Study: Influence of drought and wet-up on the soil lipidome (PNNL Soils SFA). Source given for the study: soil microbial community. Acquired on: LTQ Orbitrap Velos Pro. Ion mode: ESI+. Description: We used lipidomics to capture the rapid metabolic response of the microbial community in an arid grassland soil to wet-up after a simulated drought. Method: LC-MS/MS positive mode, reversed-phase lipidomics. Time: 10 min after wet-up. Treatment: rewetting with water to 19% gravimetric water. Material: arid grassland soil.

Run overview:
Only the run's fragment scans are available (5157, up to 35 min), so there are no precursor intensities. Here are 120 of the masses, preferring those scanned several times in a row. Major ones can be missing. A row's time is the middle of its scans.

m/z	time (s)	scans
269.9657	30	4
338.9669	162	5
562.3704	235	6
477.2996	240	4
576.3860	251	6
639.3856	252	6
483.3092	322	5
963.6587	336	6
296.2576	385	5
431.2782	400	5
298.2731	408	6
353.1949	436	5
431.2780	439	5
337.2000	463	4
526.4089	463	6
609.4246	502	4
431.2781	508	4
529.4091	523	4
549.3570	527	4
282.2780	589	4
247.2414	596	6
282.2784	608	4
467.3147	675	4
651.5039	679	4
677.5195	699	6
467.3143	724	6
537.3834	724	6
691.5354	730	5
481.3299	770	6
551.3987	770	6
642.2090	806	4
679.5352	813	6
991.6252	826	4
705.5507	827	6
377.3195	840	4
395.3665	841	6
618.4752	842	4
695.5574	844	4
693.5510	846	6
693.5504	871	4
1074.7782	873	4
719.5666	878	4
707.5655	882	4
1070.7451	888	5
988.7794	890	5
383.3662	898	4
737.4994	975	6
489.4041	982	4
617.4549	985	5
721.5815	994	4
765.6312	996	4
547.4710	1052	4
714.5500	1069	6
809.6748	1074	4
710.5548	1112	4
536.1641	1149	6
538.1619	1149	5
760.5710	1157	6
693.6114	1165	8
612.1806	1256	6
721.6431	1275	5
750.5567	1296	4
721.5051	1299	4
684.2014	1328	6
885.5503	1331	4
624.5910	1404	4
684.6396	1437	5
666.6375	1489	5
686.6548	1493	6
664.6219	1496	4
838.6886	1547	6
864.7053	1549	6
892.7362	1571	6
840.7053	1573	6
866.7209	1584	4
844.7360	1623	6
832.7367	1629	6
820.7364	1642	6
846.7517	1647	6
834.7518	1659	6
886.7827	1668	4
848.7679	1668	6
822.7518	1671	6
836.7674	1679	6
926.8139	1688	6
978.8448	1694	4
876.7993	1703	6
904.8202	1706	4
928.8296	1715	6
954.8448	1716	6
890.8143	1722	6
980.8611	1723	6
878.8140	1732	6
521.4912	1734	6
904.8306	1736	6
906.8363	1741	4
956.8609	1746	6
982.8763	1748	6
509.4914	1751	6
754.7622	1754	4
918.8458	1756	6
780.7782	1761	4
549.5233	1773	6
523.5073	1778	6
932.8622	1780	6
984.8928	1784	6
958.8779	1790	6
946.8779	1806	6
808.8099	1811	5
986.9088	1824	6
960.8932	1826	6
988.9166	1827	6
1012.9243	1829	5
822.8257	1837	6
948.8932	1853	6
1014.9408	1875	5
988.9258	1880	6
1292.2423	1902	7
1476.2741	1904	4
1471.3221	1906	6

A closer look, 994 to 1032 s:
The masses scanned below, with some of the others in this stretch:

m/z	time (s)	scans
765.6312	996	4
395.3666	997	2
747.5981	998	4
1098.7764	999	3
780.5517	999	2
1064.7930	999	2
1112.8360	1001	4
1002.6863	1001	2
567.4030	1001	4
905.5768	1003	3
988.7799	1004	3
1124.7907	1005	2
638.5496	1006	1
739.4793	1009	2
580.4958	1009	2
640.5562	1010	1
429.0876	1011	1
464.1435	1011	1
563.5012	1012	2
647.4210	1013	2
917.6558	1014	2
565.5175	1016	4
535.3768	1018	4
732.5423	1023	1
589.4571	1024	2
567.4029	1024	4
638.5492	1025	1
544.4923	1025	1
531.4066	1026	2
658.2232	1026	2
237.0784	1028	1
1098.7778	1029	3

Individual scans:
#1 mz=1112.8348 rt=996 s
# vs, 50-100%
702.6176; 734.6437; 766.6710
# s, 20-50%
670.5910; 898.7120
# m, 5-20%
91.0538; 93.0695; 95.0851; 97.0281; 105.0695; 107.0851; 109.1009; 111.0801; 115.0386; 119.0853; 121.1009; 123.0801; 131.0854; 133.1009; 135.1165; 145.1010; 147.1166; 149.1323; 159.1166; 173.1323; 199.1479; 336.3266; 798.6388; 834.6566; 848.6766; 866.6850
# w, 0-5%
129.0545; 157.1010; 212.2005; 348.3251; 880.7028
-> Small ions: 173.1323 C13H17+, 159.1166 C12H15+, 149.1323 C11H17+, 147.1166 C11H15+, 145.1010 C11H13+, 135.1165 C10H15+, 133.1009 C10H13+, 131.0854 C10H11+, 123.0801 C8H11O+, 121.1009 C9H13+, 119.0853 C9H11+, 115.0386 C5H7O3+, 111.0801 C7H11O+, 109.1009 C8H13+, 107.0851 C8H11+, 105.0695 C8H9+, 95.0851 C7H11+, 93.0695 C7H9+, 91.0538 C7H7+.

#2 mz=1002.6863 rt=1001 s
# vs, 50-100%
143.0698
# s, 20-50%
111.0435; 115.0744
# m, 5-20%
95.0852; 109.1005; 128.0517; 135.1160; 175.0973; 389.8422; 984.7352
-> Small ions: 135.1160 C10H15+, 109.1005 C8H13+, 95.0852 C7H11+.

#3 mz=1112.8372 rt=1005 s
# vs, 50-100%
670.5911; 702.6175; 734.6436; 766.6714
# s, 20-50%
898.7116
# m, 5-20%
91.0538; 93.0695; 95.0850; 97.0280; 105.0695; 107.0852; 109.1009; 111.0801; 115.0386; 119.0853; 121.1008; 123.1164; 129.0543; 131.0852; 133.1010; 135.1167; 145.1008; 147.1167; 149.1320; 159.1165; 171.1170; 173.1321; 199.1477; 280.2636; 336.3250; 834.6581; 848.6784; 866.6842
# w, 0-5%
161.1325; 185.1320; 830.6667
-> Small ions: 173.1321 C13H17+, 171.1170 C13H15+, 159.1165 C12H15+, 149.1320 C11H17+, 147.1167 C11H15+, 145.1008 C11H13+, 135.1167 C10H15+, 133.1010 C10H13+, 131.0852 C10H11+, 129.0543 C6H9O3+, 123.1164 C9H15+, 121.1008 C9H13+, 119.0853 C9H11+, 115.0386 C5H7O3+, 109.1009 C8H13+, 107.0852 C8H11+, 105.0695 C8H9+, 95.0850 C7H11+, 93.0695 C7H9+, 91.0538 C7H7+.

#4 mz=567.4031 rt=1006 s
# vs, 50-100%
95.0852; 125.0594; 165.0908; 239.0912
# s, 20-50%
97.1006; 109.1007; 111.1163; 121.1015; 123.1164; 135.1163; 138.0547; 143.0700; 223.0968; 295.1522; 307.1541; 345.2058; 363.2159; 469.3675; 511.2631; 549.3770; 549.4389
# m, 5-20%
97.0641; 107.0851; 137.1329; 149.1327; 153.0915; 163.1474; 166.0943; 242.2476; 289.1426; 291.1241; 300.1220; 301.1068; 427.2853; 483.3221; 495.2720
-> C36H55O5+; most likely C36H54O5 as [M+H]+. No structure assigned. Estimated probability 0.88.
Annotated peaks: m/z 95.0852 C7H11+ | m/z 97.0641 C6H9O+ | m/z 97.1006 C7H13+ | m/z 107.0851 C8H11+ | m/z 109.1007 C8H13+ | m/z 111.1163 C8H15+ | m/z 121.1015 C9H13+ | m/z 123.1164 C9H15+ | m/z 125.0594 C7H9O2+ | m/z 135.1163 C10H15+ | m/z 137.1329 C10H17+ | m/z 143.0700 C7H11O3+ | m/z 149.1327 C11H17+ | m/z 153.0915 C9H13O2+ | m/z 163.1474 C12H19+ | m/z 165.0908 C10H13O2+ | m/z 223.0968 C12H15O4+ | m/z 239.0912 C12H15O5+ | m/z 289.1426 C17H21O4+ | m/z 295.1522 C16H23O5+ | m/z 301.1068 C17H17O5+ | m/z 307.1541 C17H23O5+ | m/z 345.2058 C21H29O4+ | m/z 363.2159 C21H31O5+ | m/z 427.2853 C27H39O4+ (C9H16O lost) | m/z 469.3675 C31H49O3+ (C5H6O2 lost) | m/z 483.3221 C34H43O2+

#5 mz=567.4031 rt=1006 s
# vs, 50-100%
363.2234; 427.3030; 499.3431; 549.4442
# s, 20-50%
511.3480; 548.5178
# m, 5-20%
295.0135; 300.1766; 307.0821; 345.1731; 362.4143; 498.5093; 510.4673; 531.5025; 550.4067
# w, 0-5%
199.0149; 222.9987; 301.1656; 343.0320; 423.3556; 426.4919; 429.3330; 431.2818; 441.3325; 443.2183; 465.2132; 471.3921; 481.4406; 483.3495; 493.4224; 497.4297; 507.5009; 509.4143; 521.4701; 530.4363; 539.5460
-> Ion formula C36H55O5+; adduct and structure open. A better scan would help confirm this.

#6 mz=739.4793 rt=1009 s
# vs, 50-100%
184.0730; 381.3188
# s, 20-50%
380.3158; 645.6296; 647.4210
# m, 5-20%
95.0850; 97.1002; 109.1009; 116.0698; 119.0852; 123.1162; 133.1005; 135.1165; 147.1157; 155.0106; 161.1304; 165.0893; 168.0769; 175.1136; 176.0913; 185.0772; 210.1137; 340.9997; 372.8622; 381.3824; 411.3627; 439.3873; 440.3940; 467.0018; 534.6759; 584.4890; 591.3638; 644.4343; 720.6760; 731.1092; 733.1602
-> Small ions: 147.1157 C11H15+, 135.1165 C10H15+, 133.1005 C10H13+, 123.1162 C9H15+, 119.0852 C9H11+, 116.0698 C5H10NO2+, 109.1009 C8H13+, 97.1002 C7H13+, 95.0850 C7H11+.

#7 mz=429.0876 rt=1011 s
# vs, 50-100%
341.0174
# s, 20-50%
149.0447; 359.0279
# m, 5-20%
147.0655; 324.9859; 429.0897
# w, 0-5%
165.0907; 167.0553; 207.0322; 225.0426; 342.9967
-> Reads as siloxane background ion. Estimated probability 0.95.

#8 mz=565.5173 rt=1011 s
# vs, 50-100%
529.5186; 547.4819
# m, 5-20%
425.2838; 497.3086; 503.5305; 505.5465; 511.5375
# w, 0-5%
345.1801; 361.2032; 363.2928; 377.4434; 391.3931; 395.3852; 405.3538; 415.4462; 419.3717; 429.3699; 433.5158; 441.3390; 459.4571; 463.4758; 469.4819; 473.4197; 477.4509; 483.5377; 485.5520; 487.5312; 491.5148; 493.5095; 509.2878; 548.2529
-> Ion formula C36H69O4+; adduct and structure open. A better scan would help confirm this. Some main peaks are unassigned, so the spectrum may be mixed.

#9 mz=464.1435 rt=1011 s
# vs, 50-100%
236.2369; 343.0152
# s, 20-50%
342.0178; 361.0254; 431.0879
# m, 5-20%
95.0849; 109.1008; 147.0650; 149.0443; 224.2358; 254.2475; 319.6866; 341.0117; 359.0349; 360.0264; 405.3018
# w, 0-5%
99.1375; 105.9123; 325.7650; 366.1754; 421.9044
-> Small ions: 109.1008 C8H13+, 95.0849 C7H11+.

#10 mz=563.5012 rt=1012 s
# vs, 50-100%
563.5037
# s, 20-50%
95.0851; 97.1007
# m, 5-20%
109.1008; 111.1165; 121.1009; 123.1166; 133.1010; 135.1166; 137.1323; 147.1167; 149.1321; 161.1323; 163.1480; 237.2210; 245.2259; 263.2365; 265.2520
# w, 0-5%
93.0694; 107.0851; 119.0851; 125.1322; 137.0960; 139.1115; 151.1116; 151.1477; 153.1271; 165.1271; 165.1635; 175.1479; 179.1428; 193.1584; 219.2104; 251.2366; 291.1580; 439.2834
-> Best ion formula, uncertain: C36H67O4+.
Annotated peaks: m/z 93.0694 C7H9+ | m/z 95.0851 C7H11+ | m/z 97.1007 C7H13+ | m/z 107.0851 C8H11+ | m/z 109.1008 C8H13+ | m/z 111.1165 C8H15+ | m/z 119.0851 C9H11+ | m/z 121.1009 C9H13+ | m/z 123.1166 C9H15+ | m/z 125.1322 C9H17+ | m/z 133.1010 C10H13+ | m/z 135.1166 C10H15+ | m/z 137.0960 C9H13O+ | m/z 137.1323 C10H17+ | m/z 139.1115 C9H15O+ | m/z 147.1167 C11H15+ | m/z 149.1321 C11H17+ | m/z 151.1116 C10H15O+ | m/z 151.1477 C11H19+ | m/z 153.1271 C10H17O+ | m/z 161.1323 C12H17+ | m/z 163.1480 C12H19+ | m/z 165.1271 C11H17O+ | m/z 165.1635 C12H21+ | m/z 175.1479 C13H19+ | m/z 179.1428 C12H19O+ | m/z 193.1584 C13H21O+ | m/z 219.2104 C16H27+ | m/z 237.2210 C16H29O+ | m/z 245.2259 C18H29+ | m/z 251.2366 C17H31O+ | m/z 263.2365 C18H31O+ | m/z 265.2520 C18H33O+ | m/z 563.5037 C36H67O4+ precursor

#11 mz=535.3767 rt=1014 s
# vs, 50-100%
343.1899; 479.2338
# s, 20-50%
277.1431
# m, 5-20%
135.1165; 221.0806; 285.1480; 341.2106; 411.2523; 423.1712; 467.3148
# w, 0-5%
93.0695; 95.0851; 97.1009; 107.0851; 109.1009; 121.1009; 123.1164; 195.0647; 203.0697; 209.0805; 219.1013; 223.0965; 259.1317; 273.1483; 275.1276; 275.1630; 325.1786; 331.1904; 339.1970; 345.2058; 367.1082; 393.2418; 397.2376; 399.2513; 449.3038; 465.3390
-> Best ion formula, uncertain: C35H51O4+. Estimated probability 0.76.
Annotated peaks: m/z 109.1009 C8H13+ | m/z 135.1165 C10H15+ | m/z 219.1013 C13H15O3+ | m/z 221.0806 C12H13O4+ | m/z 275.1276 C16H19O4+ | m/z 277.1431 C16H21O4+ | m/z 285.1480 C18H21O3+ | m/z 325.1786 C21H25O3+ | m/z 341.2106 C22H29O3+ (C13H22O lost) | m/z 343.1899 C21H27O4+ (C14H24 lost) | m/z 393.2418 C26H33O3+ (C9H18O lost) | m/z 399.2513 C25H35O4+ (C10H16 lost) | m/z 411.2523 C26H35O4+ (C9H16 lost) | m/z 467.3148 C30H43O4+ (C5H8 lost)

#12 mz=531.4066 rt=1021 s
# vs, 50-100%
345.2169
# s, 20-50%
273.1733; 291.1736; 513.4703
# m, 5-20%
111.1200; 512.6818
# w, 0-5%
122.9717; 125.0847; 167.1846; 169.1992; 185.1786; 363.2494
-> Best ion formula, uncertain: C30H59O5S+. A better scan would help confirm this. Some main peaks are unassigned, so the spectrum may be mixed.

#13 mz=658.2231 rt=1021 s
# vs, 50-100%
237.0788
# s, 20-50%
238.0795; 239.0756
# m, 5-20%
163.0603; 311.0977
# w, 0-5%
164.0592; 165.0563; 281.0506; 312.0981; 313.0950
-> Tentative formulas, best first: C34H37NNaO11+ 0.21.

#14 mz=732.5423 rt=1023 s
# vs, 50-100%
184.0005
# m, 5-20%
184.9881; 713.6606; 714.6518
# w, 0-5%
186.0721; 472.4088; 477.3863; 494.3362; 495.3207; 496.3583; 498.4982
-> Best ion formula, uncertain: C40H77NO8P+. The selected precursor is its M+2 isotope peak. Estimated probability 0.51.

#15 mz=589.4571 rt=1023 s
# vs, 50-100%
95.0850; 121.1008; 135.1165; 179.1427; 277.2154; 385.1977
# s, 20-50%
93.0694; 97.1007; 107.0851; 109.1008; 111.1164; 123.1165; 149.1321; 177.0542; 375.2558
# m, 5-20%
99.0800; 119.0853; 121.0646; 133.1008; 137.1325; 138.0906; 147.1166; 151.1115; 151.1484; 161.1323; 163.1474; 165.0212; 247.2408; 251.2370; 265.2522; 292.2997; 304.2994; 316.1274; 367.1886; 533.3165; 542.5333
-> Small ions: 163.1474 C12H19+, 161.1323 C12H17+, 151.1484 C11H19+, 151.1115 C10H15O+, 149.1321 C11H17+, 147.1166 C11H15+, 137.1325 C10H17+, 135.1165 C10H15+, 133.1008 C10H13+, 123.1165 C9H15+, 121.1008 C9H13+, 121.0646 C8H9O+, 119.0853 C9H11+, 111.1164 C8H15+, 109.1008 C8H13+, 107.0851 C8H11+, 97.1007 C7H13+, 95.0850 C7H11+, 93.0694 C7H9+. Tentative formulas, best first: C35H61N2O5+ 0.19.

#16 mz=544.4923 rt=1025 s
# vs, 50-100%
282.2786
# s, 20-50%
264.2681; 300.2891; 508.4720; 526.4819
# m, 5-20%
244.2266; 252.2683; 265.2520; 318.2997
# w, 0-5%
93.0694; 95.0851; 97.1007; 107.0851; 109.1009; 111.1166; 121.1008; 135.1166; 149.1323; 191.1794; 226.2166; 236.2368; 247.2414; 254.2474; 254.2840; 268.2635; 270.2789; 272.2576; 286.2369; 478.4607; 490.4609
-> Tentatively the lipid Cer 32:0;O4 (C32H65NO5, [M+H]+). Estimated probability 0.64.
Annotated peaks: m/z 244.2266 C14H30NO2+ | m/z 252.2683 C17H34N+ | m/z 254.2474 C16H32NO+ | m/z 264.2681 C18H34N+ | m/z 265.2520 C18H33O+ | m/z 270.2789 C17H36NO+ | m/z 282.2786 C18H36NO+ | m/z 300.2891 C18H38NO2+ | m/z 318.2997 C18H40NO3+ | m/z 508.4720 C32H62NO3+ (2 H2O lost) | m/z 526.4819 C32H64NO4+ (H2O lost)

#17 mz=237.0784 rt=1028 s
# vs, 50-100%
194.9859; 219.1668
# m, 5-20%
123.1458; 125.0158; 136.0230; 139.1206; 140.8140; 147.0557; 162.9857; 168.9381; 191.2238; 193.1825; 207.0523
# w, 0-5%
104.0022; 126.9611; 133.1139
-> Best ion formula, uncertain: C12H14ClN2O+. A better scan would help confirm this. Some main peaks are unassigned, so the spectrum may be mixed.

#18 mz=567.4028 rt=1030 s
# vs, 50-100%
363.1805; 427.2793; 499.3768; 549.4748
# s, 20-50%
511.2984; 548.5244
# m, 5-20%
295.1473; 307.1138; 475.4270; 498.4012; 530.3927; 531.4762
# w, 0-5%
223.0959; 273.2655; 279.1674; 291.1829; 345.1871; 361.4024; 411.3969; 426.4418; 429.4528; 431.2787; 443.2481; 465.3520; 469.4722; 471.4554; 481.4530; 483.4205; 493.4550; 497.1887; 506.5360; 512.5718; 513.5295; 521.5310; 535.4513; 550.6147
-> Ion formula C36H55O5+; adduct and structure open. A better scan would help confirm this. Some main peaks are unassigned, so the spectrum may be mixed.

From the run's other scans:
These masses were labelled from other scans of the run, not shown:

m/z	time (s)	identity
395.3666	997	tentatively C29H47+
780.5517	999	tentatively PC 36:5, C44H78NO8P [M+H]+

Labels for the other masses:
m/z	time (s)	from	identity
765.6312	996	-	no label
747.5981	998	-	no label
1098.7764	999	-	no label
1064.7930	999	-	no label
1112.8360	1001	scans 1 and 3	no label
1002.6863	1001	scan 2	no label
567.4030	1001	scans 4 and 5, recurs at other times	probably C36H54O5 [M+H]+ (perhaps background, or a peak's tail)
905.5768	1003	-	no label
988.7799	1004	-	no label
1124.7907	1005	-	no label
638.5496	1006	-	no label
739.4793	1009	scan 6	no label
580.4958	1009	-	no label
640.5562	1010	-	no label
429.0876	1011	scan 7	probably a siloxane background ion
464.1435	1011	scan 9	no label
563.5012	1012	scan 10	tentatively C36H67O4+
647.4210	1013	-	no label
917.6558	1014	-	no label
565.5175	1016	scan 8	probably C36H69O4+ (the spectrum may be mixed)
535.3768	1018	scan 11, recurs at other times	tentatively C35H51O4+ (perhaps background, or a peak's tail)
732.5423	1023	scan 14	perhaps an isotope peak of C40H77NO8P+
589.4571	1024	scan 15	no label
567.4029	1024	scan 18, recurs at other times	probably C36H55O5+ (the spectrum may be mixed) (perhaps background, or a peak's tail)
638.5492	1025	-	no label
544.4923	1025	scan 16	tentatively Cer 32:0;O4, C32H65NO5 [M+H]+
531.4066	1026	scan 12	tentatively C30H59O5S+ (the spectrum may be mixed)
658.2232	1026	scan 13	no label
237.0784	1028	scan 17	tentatively C12H14ClN2O+ (the spectrum may be mixed)
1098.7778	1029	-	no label